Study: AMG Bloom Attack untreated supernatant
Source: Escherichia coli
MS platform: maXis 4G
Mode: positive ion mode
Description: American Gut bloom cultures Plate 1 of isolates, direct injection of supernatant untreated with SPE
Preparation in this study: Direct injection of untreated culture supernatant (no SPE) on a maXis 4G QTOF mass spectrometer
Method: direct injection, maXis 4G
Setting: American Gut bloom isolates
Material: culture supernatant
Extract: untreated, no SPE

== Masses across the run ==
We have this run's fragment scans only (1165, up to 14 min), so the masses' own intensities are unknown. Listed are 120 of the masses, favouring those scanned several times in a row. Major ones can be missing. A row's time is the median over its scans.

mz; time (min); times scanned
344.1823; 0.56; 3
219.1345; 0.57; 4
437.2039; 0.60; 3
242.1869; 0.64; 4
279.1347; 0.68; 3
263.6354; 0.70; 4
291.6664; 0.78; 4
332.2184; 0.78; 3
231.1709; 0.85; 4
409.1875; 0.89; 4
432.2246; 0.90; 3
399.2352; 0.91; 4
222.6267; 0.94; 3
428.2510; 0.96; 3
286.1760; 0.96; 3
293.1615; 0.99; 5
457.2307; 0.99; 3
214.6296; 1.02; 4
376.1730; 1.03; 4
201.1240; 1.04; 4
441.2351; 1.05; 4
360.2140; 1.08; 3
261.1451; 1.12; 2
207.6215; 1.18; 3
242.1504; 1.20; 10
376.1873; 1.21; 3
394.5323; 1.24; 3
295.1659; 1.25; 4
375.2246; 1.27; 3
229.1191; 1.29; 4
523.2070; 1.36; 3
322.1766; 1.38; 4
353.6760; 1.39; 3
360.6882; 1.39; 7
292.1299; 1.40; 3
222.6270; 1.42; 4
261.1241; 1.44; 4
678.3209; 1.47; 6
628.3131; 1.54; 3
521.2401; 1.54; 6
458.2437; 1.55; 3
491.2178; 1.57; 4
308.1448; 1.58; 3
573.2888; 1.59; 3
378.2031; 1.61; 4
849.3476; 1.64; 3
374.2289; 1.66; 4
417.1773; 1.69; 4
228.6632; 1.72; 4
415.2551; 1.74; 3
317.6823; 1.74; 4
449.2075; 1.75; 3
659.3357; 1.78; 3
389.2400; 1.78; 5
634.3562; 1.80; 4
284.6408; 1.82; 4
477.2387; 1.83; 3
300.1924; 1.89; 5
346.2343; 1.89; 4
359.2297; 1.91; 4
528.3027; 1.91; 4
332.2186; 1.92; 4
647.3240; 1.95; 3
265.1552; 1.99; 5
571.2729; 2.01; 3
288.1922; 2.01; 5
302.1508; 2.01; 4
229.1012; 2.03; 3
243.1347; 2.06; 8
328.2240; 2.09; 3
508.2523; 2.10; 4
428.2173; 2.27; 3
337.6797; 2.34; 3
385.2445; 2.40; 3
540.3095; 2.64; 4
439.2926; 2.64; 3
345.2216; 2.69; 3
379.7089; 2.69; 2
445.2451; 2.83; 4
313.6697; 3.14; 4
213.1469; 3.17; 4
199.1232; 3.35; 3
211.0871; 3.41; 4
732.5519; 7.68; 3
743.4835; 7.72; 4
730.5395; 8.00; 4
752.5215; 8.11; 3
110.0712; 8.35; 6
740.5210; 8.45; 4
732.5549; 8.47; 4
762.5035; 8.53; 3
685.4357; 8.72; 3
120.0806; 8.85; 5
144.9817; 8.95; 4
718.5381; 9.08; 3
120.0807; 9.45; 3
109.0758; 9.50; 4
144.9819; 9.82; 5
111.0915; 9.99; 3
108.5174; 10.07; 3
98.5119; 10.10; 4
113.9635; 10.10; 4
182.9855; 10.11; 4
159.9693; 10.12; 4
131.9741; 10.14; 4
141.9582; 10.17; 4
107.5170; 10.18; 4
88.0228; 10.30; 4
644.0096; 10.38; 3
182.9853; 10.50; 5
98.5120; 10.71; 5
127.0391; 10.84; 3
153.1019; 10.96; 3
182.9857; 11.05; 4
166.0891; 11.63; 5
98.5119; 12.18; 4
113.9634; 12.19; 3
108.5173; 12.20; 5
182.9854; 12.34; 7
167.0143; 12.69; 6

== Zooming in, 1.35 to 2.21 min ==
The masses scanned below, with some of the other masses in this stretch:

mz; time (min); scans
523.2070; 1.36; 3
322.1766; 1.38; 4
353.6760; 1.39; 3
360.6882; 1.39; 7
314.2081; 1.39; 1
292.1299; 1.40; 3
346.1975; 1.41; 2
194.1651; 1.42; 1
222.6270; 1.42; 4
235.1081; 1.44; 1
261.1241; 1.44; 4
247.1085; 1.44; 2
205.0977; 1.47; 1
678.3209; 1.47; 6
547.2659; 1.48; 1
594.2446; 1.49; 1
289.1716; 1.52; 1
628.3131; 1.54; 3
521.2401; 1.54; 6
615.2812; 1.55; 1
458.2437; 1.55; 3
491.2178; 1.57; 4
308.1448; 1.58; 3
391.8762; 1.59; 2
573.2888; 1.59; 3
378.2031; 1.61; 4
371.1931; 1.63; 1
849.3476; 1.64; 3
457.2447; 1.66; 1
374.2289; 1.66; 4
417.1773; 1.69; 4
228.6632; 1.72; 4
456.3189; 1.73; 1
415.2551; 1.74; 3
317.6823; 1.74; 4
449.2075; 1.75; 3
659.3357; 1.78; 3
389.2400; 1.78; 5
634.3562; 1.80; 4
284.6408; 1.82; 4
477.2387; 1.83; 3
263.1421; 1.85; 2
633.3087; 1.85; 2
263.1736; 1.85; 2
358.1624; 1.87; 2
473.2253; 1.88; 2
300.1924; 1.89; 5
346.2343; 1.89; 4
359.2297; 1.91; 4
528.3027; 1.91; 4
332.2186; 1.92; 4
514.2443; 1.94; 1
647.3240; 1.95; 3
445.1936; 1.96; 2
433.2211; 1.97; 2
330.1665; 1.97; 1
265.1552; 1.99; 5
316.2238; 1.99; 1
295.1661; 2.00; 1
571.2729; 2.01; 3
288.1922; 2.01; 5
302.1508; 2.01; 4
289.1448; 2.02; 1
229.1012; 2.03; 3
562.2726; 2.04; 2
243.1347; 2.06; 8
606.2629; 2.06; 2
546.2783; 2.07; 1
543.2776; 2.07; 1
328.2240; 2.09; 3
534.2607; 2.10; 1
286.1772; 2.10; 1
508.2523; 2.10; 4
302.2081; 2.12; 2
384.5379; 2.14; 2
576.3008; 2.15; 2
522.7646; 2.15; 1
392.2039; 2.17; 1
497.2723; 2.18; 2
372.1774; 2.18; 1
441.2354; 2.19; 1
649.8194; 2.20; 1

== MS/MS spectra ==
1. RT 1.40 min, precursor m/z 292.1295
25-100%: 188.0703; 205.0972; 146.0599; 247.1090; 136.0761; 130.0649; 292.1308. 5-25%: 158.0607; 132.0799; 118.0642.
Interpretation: Ion C14H18N3O4+, likely [M+H]+ of C14H17N3O4; structure open. A better scan would help confirm this.
Peak formulas, by exact mass: 292.1308 precursor; 205.0972 C11H13N2O2+; 188.0703 C11H10NO2+; 158.0607 C10H8NO+; 146.0599 C9H8NO+; 136.0761 C8H10NO+; 132.0799 C9H10N+; 130.0649 C9H8N+; 118.0642 C8H8N+
Candidates for C14H17N3O4 [M+H]+, with the chance of each: NC(CO)C(=O)NC(Cc1c[nH]c2ccccc12)C(=O)O: 0.31; not listed: 0.69

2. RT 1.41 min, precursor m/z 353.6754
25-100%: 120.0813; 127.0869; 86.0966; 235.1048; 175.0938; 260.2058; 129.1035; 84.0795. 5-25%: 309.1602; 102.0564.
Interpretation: Fragments with one fitting formula: 127.0869 C6H11N2O+, 120.0813 C8H10N+, 86.0966 C5H12N+. Possible markers: 120.0813 (phenylalanine immonium), 86.0966 (leucine or isoleucine immonium).

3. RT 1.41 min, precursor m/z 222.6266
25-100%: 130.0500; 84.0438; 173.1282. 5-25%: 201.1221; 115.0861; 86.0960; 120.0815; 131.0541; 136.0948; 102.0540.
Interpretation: Not annotated.

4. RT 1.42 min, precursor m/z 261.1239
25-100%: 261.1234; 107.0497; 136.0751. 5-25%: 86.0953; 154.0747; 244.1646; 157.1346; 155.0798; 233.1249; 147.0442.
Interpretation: [M+H]+ of C14H16N2O3; probably cyclo(tyrosyl-prolyl), O=C1NC(Cc2ccc(O)cc2)C(=O)N2CCCC12 or a near isomer. Class: Carboxylic acids and derivatives. A better scan would help confirm this.
Peak formulas, by exact mass: 261.1234 precursor; 147.0442 C9H7O2+; 136.0751 C8H10NO+; 107.0497 C7H7O+

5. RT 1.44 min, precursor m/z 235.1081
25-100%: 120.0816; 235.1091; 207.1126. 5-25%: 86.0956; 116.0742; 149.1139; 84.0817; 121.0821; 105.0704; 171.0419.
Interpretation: Ion C12H15N2O3+, likely [M+H]+ of C12H14N2O3; structure open.
Peak formulas, by exact mass: 235.1091 precursor; 207.1126 C11H15N2O2+; 120.0816 C8H10N+; 105.0704 C8H9+

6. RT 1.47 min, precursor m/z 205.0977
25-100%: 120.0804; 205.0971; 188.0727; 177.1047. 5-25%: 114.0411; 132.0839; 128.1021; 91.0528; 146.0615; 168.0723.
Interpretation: The ion is C11H13N2O2+. A better scan would help confirm this.

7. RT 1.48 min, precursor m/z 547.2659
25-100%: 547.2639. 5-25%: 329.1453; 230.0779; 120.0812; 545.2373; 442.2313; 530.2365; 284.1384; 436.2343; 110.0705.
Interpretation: Fragments with one fitting formula: 120.0812 C8H10N+, 110.0705 C5H8N3+. Possible markers: 120.0812 (phenylalanine immonium), 110.0705 (histidine immonium).

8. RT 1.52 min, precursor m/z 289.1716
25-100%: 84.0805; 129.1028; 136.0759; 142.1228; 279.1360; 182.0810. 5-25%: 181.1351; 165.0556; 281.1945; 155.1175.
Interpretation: Fragments with one fitting formula: 129.1028 C6H13N2O+, 84.0805 C5H10N+. Possible markers: 84.0805 (lysine or pipecolate immonium).

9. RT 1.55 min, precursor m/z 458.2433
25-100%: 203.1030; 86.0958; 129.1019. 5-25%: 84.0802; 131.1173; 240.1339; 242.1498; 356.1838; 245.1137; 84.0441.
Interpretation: Fragments with one fitting formula: 86.0958 C5H12N+, 84.0802 C5H10N+, 84.0441 C4H6NO+. Possible markers: 86.0958 (leucine or isoleucine immonium), 84.0802 (lysine or pipecolate immonium).

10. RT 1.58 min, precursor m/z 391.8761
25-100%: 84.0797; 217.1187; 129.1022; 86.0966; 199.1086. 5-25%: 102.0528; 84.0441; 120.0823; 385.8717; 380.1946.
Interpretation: Fragments with one fitting formula: 129.1022 C6H13N2O+, 86.0966 C5H12N+, 84.0441 C4H6NO+. Possible markers: 86.0966 (leucine or isoleucine immonium), 84.0441 (glutamate or glutamine fragment).

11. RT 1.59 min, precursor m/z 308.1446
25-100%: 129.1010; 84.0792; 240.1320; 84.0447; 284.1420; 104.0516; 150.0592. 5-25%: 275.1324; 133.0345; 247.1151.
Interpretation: Fragments with one fitting formula: 84.0447 C4H6NO+. Possible markers: 84.0447 (glutamate or glutamine fragment).

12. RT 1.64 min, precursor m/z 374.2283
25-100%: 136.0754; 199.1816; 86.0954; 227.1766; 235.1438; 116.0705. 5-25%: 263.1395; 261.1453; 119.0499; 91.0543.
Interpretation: Ion C17H32N3O6+, likely [M+H]+ of C17H31N3O6; structure open. A better scan would help confirm this.
Peak formulas, by exact mass: 263.1395 C14H19N2O3+; 261.1453 C11H21N2O5+; 136.0754 C8H10NO+; 119.0499 C8H7O+; 116.0705 C5H10NO2+; 91.0543 C7H7+; 86.0954 C5H12N+
Candidates for C17H31N3O6 [M+H]+, with the chance of each: Ile-Ile-Glu, CCC(C)C(N)C(=O)NC(C(=O)NC(CCC(=O)O)C(=O)O)C(C)CC: 0.12; Leu-Leu-Glu, CC(C)CC(N)C(=O)NC(CC(C)C)C(=O)NC(CCC(=O)O)C(=O)O: 0.07; Ile-Leu-Glu, CCC(C)C(N)C(=O)NC(CC(C)C)C(=O)NC(CCC(=O)O)C(=O)O: 0.05; Leu-Ile-Glu, CCC(C)C(NC(=O)C(N)CC(C)C)C(=O)NC(CCC(=O)O)C(=O)O: 0.04; not listed: 0.72

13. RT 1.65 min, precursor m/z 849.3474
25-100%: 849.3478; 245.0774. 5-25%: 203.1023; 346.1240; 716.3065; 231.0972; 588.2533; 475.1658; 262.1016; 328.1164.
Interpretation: Ion C33H53N8O18+, likely [M+H]+ of C33H52N8O18; structure open. Class: Carboxylic acids and derivatives.
Peak formulas, by exact mass: 849.3478 precursor; 262.1016 C7H14N6O5+•; 231.0972 C9H15N2O5+; 203.1023 C8H15N2O4+

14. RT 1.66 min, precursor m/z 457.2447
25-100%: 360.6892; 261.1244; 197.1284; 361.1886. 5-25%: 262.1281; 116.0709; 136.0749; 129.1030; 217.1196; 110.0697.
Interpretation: The ion is C24H33N4O5+. Class: Carboxylic acids and derivatives.
Peak formulas, by exact mass: 261.1244 C14H17N2O3+; 197.1284 C10H17N2O2+; 136.0749 C8H10NO+; 129.1030 C6H13N2O+; 116.0709 C5H10NO2+

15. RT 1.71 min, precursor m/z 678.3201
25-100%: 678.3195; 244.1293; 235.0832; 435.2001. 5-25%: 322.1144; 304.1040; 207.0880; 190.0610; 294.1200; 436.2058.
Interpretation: Tentative composition C29H44N9O10+.
Peak formulas, by exact mass: 678.3195 precursor; 235.0832 C10H11N4O3+; 207.0880 C9H11N4O2+; 190.0610 C9H8N3O2+

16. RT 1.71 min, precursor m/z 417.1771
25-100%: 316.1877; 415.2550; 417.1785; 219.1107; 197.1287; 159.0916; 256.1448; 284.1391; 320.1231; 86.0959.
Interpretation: The ion is C20H25N4O6+.
Peak formulas, by exact mass: 417.1785 precursor; 320.1231 C15H18N3O5+; 284.1391 C16H18N3O2+; 256.1448 C15H18N3O+; 197.1287 C10H17N2O2+; 159.0916 C10H11N2+; 86.0959 C5H12N+

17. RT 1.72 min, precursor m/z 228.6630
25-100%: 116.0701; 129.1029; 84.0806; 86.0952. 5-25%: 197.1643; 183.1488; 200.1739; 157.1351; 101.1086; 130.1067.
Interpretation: No confident match or formula.

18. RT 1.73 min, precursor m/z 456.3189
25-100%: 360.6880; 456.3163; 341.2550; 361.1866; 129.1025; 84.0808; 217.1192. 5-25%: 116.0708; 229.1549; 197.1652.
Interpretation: Ion C22H42N5O5+, likely [M+H]+ of C22H41N5O5; structure open.
Peak formulas, by exact mass: 456.3163 precursor; 341.2550 C17H33N4O3+; 229.1549 C11H21N2O3+; 217.1192 C9H17N2O4+; 197.1652 C11H21N2O+; 129.1025 C6H13N2O+; 116.0708 C5H10NO2+; 84.0808 C5H10N+

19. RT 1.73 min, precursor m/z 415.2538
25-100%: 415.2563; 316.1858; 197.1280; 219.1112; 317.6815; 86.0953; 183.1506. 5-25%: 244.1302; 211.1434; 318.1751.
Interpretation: Ion C19H35N4O6+, likely [M+H]+ of C19H34N4O6; structure open.
Peak formulas, by exact mass: 415.2563 precursor; 316.1858 C14H26N3O5+; 211.1434 C11H19N2O2+; 197.1280 C10H17N2O2+

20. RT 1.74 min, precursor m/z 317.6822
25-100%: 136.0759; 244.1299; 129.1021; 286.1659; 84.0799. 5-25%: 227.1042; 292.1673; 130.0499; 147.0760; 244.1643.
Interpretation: Unknown.

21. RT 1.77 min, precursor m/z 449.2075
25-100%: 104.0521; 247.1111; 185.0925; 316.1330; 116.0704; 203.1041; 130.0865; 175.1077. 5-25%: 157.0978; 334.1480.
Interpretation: [M+H]+ of C18H32N4O7S; probably CSCCC(NC(=O)C(NC(=O)C(N)C(C)O)C(C)O)C(=O)N1CCCC1C(=O)O or a near isomer. Class: Carboxylic acids and derivatives.
Peak formulas, by exact mass: 334.1480 C12H22N4O7+•; 316.1330 C13H22N3O4S+; 247.1111 C10H19N2O3S+; 185.0925 C8H13N2O3+; 175.1077 C7H15N2O3+; 157.0978 C7H13N2O2+; 130.0865 C6H12NO2+; 116.0704 C5H10NO2+; 104.0521 C4H10NS+

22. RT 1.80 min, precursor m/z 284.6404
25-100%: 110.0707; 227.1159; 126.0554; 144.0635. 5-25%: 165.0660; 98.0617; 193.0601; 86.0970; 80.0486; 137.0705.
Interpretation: Unassigned.

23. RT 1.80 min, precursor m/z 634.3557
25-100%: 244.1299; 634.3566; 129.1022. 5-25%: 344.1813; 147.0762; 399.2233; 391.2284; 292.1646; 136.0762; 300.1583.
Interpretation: Tentative composition C30H48N7O8+.
Peak formulas, by exact mass: 634.3566 precursor; 399.2233 C18H31N4O6+; 292.1646 C15H22N3O3+; 147.0762 C5H11N2O3+; 136.0762 C8H10NO+; 129.1022 C6H13N2O+
Candidates for C30H47N7O8 [M+H]+, with the chance of each: CC(C)C(NC(=O)C(CCCCN)NC(=O)C(N)Cc1ccc(O)cc1)C(=O)N1CCCC1C(=O)NC(CCC(N)=O)C(=O)O (in silico): 0.13; not listed: 0.87

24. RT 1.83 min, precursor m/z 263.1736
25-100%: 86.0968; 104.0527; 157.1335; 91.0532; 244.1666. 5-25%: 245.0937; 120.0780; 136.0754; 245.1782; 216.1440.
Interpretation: Fragments with one fitting formula: 157.1335 C8H17N2O+, 86.0968 C5H12N+. Possible markers: 86.0968 (leucine or isoleucine immonium).

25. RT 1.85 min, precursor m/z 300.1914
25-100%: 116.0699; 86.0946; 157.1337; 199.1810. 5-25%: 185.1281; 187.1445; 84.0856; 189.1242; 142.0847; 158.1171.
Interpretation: Ion C14H26N3O4+, likely [M+H]+ of C14H25N3O4; structure open. A better scan would help confirm this.
Peak formulas, by exact mass: 199.1810 C11H23N2O+; 189.1242 C8H17N2O3+; 187.1445 C9H19N2O2+; 185.1281 C9H17N2O2+; 158.1171 C8H16NO2+; 157.1337 C8H17N2O+; 116.0699 C5H10NO2+
Candidates for C14H25N3O4 [M+H]+, with the chance of each: Ala-Ile-Pro, CCC(C)C(NC(=O)C(C)N)C(=O)N1CCCC1C(=O)O: 0.10; Leu-Ala-Pro, CC(C)CC(N)C(=O)NC(C)C(=O)N1CCCC1C(=O)O: 0.10; Ala-Leu-Pro, CC(C)CC(NC(=O)C(C)N)C(=O)N1CCCC1C(=O)O: 0.07; Ile-Ala-Pro, CCC(C)C(N)C(=O)NC(C)C(=O)N1CCCC1C(=O)O: 0.07; not listed: 0.66

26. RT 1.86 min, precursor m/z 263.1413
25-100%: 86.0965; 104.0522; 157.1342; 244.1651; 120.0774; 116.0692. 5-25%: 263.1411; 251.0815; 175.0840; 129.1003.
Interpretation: Tentative composition C11H23N2O3S+. May be an in-source fragment.
Peak formulas, by exact mass: 263.1411 precursor; 157.1342 C8H17N2O+; 104.0522 C4H10NS+; 86.0965 C5H12N+

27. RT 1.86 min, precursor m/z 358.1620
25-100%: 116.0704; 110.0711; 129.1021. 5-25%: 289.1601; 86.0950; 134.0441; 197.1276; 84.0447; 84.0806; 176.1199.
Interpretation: Tentative composition C15H24N3O7+. A better scan would help confirm this.
Peak formulas, by exact mass: 197.1276 C10H17N2O2+; 176.1199 C12H16O+•; 134.0441 C4H8NO4+; 129.1021 C6H13N2O+; 116.0704 C5H10NO2+; 110.0711 C5H8N3+; 84.0806 C5H10N+; 84.0447 C4H6NO+

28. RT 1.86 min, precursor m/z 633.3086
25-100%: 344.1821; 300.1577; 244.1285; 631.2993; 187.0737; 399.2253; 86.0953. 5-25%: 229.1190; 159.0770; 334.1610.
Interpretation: Tentative composition C26H45N6O12+.
Peak formulas, by exact mass: 344.1821 C15H26N3O6+; 334.1610 C13H24N3O7+; 244.1285 C10H18N3O4+; 187.0737 C10H9N3O+•; 159.0770 C6H11N2O3+

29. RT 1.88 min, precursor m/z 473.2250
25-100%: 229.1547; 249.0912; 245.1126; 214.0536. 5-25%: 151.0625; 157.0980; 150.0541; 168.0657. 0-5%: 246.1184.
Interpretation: Tentative composition C20H33N4O9+. This ion alone may not settle the call.
Peak formulas, by exact mass: 249.0912 C17H13O2+; 245.1126 C10H17N2O5+; 229.1547 C11H21N2O3+; 168.0657 C8H10NO3+; 157.0980 C7H13N2O2+; 151.0625 C8H9NO2+•; 150.0541 C8H8NO2+

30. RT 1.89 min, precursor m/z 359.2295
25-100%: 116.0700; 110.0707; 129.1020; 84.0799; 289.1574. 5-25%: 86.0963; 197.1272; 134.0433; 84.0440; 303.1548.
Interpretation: Ion C16H31N4O5+, likely [M+H]+ of C16H30N4O5; structure open. A better scan would help confirm this.
Peak formulas, by exact mass: 129.1020 C6H13N2O+; 116.0700 C5H10NO2+; 110.0707 C5H8N3+; 86.0963 C5H12N+; 84.0799 C5H10N+; 84.0440 C4H6NO+

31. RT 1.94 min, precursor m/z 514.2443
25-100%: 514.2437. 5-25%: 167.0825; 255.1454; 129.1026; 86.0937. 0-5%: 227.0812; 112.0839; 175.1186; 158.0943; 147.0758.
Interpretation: Ion C21H36N7O6S+, likely [M+H]+ of C21H35N7O6S; structure open. A better scan would help confirm this.
Peak formulas, by exact mass: 514.2437 precursor; 255.1454 C11H19N4O3+; 175.1186 C6H15N4O2+; 147.0758 C5H11N2O3+; 129.1026 C6H13N2O+

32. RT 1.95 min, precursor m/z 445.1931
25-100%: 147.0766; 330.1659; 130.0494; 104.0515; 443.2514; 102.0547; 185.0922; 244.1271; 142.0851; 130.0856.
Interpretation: Fragments with one fitting formula: 147.0766 C5H11N2O3+, 130.0494 C5H8NO3+, 102.0547 C4H8NO2+.

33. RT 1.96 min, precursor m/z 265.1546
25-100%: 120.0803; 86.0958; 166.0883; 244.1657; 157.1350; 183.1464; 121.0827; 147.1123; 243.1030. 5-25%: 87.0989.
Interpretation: Ion C14H21N2O3+, likely [M+H]+ of C14H20N2O3; structure open. Some main peaks are unassigned, so the spectrum may be mixed.

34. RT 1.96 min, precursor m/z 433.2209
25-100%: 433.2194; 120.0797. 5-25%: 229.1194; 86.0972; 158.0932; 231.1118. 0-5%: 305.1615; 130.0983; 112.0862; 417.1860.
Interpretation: Ion C20H29N6O5+, likely [M+H]+ of C20H28N6O5; structure open. A better scan would help confirm this.
Peak formulas, by exact mass: 433.2194 precursor; 417.1860 C19H25N6O5+; 305.1615 C15H21N4O3+; 231.1118 C13H15N2O2+; 229.1194 C11H13N6+; 158.0932 C6H12N3O2+; 130.0983 C5H12N3O+; 120.0797 C8H10N+; 112.0862 C5H10N3+; 86.0972 C5H12N+
Candidates, with the chance of each: PyroGlu-Phe-Arg, NC(N)=NCCCC(NC(=O)C(Cc1ccccc1)NC(=O)C1CCC(=O)N1)C(=O)O as [M+H]+: 0.40; Glu-Phe-Arg, NC(N)=NCCCC(NC(=O)C(Cc1ccccc1)NC(=O)C(N)CCC(=O)O)C(=O)O as [M+H-H2O]+: 0.05; not listed: 0.55

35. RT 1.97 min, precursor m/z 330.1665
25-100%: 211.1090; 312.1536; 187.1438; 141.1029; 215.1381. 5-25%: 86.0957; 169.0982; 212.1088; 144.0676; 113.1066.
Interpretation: Tentative composition C14H24N3O6+.
Peak formulas, by exact mass: 215.1381 C10H19N2O3+; 187.1438 C9H19N2O2+; 144.0676 C9H8N2+•; 141.1029 C7H13N2O+; 113.1066 C6H13N2+; 86.0957 C5H12N+

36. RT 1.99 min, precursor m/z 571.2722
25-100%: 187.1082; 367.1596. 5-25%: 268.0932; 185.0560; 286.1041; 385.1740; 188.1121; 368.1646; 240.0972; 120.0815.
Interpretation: Ion C24H39N6O10+, likely [M+H]+ of C24H38N6O10; structure open.
Peak formulas, by exact mass: 385.1740 C21H25N2O5+; 286.1041 C11H16N3O6+; 268.0932 C11H14N3O5+; 240.0972 C10H14N3O4+; 187.1082 C8H15N2O3+; 120.0815 C8H10N+

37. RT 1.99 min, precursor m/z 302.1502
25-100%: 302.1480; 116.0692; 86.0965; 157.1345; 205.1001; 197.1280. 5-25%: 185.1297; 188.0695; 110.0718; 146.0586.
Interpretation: The ion is C16H20N3O3+. A better scan would help confirm this.

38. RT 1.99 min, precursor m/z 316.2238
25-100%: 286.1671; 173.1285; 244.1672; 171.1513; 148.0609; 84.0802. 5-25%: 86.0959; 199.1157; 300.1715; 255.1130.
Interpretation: The ion is C15H30N3O4+. A better scan would help confirm this.

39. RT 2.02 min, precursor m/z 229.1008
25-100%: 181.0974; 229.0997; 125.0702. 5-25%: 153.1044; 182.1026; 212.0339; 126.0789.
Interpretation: Tentative composition C10H17N2O2S+. This spectrum alone may not be enough to confirm it.
Peak formulas, by exact mass: 229.0997 precursor; 181.0974 C9H13N2O2+; 125.0702 C6H9N2O+
Candidates for C10H16N2O2S [M+H]+, with the chance of each: cyclo(methionylpropyl), CSCCC1NC(=O)C2CCCN2C1=O: 0.16; not listed: 0.84

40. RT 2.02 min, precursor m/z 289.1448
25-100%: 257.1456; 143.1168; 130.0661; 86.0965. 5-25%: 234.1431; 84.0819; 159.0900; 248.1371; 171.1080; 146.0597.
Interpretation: Fragments with one fitting formula: 86.0965 C5H12N+. Possible markers: 86.0965 (leucine or isoleucine immonium).

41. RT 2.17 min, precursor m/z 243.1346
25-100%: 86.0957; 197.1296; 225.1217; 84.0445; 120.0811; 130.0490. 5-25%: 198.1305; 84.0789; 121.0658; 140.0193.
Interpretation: The ion is C11H19N2O4+. A better scan would help confirm this.

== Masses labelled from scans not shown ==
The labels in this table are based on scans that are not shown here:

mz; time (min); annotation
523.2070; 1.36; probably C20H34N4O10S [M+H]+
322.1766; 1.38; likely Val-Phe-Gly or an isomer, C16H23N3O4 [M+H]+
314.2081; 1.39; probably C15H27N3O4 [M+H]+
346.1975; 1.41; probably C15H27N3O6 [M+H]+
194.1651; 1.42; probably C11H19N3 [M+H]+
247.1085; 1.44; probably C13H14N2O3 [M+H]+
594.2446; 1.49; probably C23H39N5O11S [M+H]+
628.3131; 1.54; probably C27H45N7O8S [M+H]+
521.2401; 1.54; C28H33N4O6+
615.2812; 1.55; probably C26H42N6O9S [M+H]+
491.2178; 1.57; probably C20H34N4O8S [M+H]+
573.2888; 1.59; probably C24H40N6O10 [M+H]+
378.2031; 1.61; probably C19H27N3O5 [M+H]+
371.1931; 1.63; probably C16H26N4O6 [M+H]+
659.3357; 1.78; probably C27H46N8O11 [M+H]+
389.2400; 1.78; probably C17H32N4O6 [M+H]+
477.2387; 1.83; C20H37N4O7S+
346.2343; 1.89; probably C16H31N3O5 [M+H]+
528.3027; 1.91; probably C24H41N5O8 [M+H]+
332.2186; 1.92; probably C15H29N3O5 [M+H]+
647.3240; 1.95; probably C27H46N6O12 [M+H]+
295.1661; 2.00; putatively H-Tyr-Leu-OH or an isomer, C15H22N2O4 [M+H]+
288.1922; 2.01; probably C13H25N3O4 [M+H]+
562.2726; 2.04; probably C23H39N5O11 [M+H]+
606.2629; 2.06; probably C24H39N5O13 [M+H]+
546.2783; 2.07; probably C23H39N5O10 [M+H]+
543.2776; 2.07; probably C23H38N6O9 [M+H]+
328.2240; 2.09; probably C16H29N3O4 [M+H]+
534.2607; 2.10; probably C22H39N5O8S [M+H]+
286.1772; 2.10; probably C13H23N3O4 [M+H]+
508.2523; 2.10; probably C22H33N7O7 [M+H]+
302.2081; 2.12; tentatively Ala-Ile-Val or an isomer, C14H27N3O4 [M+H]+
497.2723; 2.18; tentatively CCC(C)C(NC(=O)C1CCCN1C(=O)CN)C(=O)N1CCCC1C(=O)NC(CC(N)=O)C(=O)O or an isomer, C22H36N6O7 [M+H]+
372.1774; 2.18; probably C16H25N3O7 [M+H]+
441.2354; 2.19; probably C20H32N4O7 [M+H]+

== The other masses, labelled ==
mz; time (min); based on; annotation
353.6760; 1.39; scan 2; unlabelled
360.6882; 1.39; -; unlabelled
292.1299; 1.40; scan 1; probably C14H17N3O4 [M+H]+
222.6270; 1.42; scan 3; unlabelled
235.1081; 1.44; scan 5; probably C12H14N2O3 [M+H]+
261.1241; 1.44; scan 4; likely cyclo(tyrosyl-prolyl) or an isomer, C14H16N2O3 [M+H]+
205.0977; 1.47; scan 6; probably C11H13N2O2+
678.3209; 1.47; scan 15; tentatively C29H44N9O10+
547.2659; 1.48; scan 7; unlabelled
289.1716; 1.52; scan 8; unlabelled
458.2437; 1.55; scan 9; unlabelled
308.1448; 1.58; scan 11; unlabelled
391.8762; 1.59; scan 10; unlabelled
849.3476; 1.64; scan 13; probably C33H52N8O18 [M+H]+
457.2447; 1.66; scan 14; C24H33N4O5+
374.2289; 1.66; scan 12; probably C17H31N3O6 [M+H]+
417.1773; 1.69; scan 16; C20H25N4O6+
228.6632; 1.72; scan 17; unlabelled
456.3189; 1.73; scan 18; probably C22H41N5O5 [M+H]+
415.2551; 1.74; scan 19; probably C19H34N4O6 [M+H]+
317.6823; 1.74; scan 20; unlabelled
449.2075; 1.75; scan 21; likely CSCCC(NC(=O)C(NC(=O)C(N)C(C)O)C(C)O)C(=O)N1CCCC1C(=O)O or an isomer, C18H32N4O7S [M+H]+
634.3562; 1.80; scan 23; tentatively C30H48N7O8+
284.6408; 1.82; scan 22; unlabelled
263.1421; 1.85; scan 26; tentatively C11H23N2O3S+
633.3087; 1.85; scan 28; tentatively C26H45N6O12+
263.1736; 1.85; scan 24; unlabelled
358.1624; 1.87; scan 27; tentatively C15H24N3O7+
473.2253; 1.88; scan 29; tentatively C20H33N4O9+
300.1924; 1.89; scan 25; probably C14H25N3O4 [M+H]+
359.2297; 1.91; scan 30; probably C16H30N4O5 [M+H]+
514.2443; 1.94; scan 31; probably C21H35N7O6S [M+H]+
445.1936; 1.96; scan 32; unlabelled
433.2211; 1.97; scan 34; probably C20H28N6O5 [M+H]+
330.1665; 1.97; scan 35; tentatively C14H24N3O6+
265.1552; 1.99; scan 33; probably C14H20N2O3 [M+H]+ (the spectrum may be mixed)
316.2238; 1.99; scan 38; probably C15H30N3O4+
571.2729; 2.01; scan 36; probably C24H38N6O10 [M+H]+
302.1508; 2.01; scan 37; probably C16H20N3O3+
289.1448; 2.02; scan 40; unlabelled
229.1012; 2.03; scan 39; tentatively C10H17N2O2S+
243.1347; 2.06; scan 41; probably C11H19N2O4+
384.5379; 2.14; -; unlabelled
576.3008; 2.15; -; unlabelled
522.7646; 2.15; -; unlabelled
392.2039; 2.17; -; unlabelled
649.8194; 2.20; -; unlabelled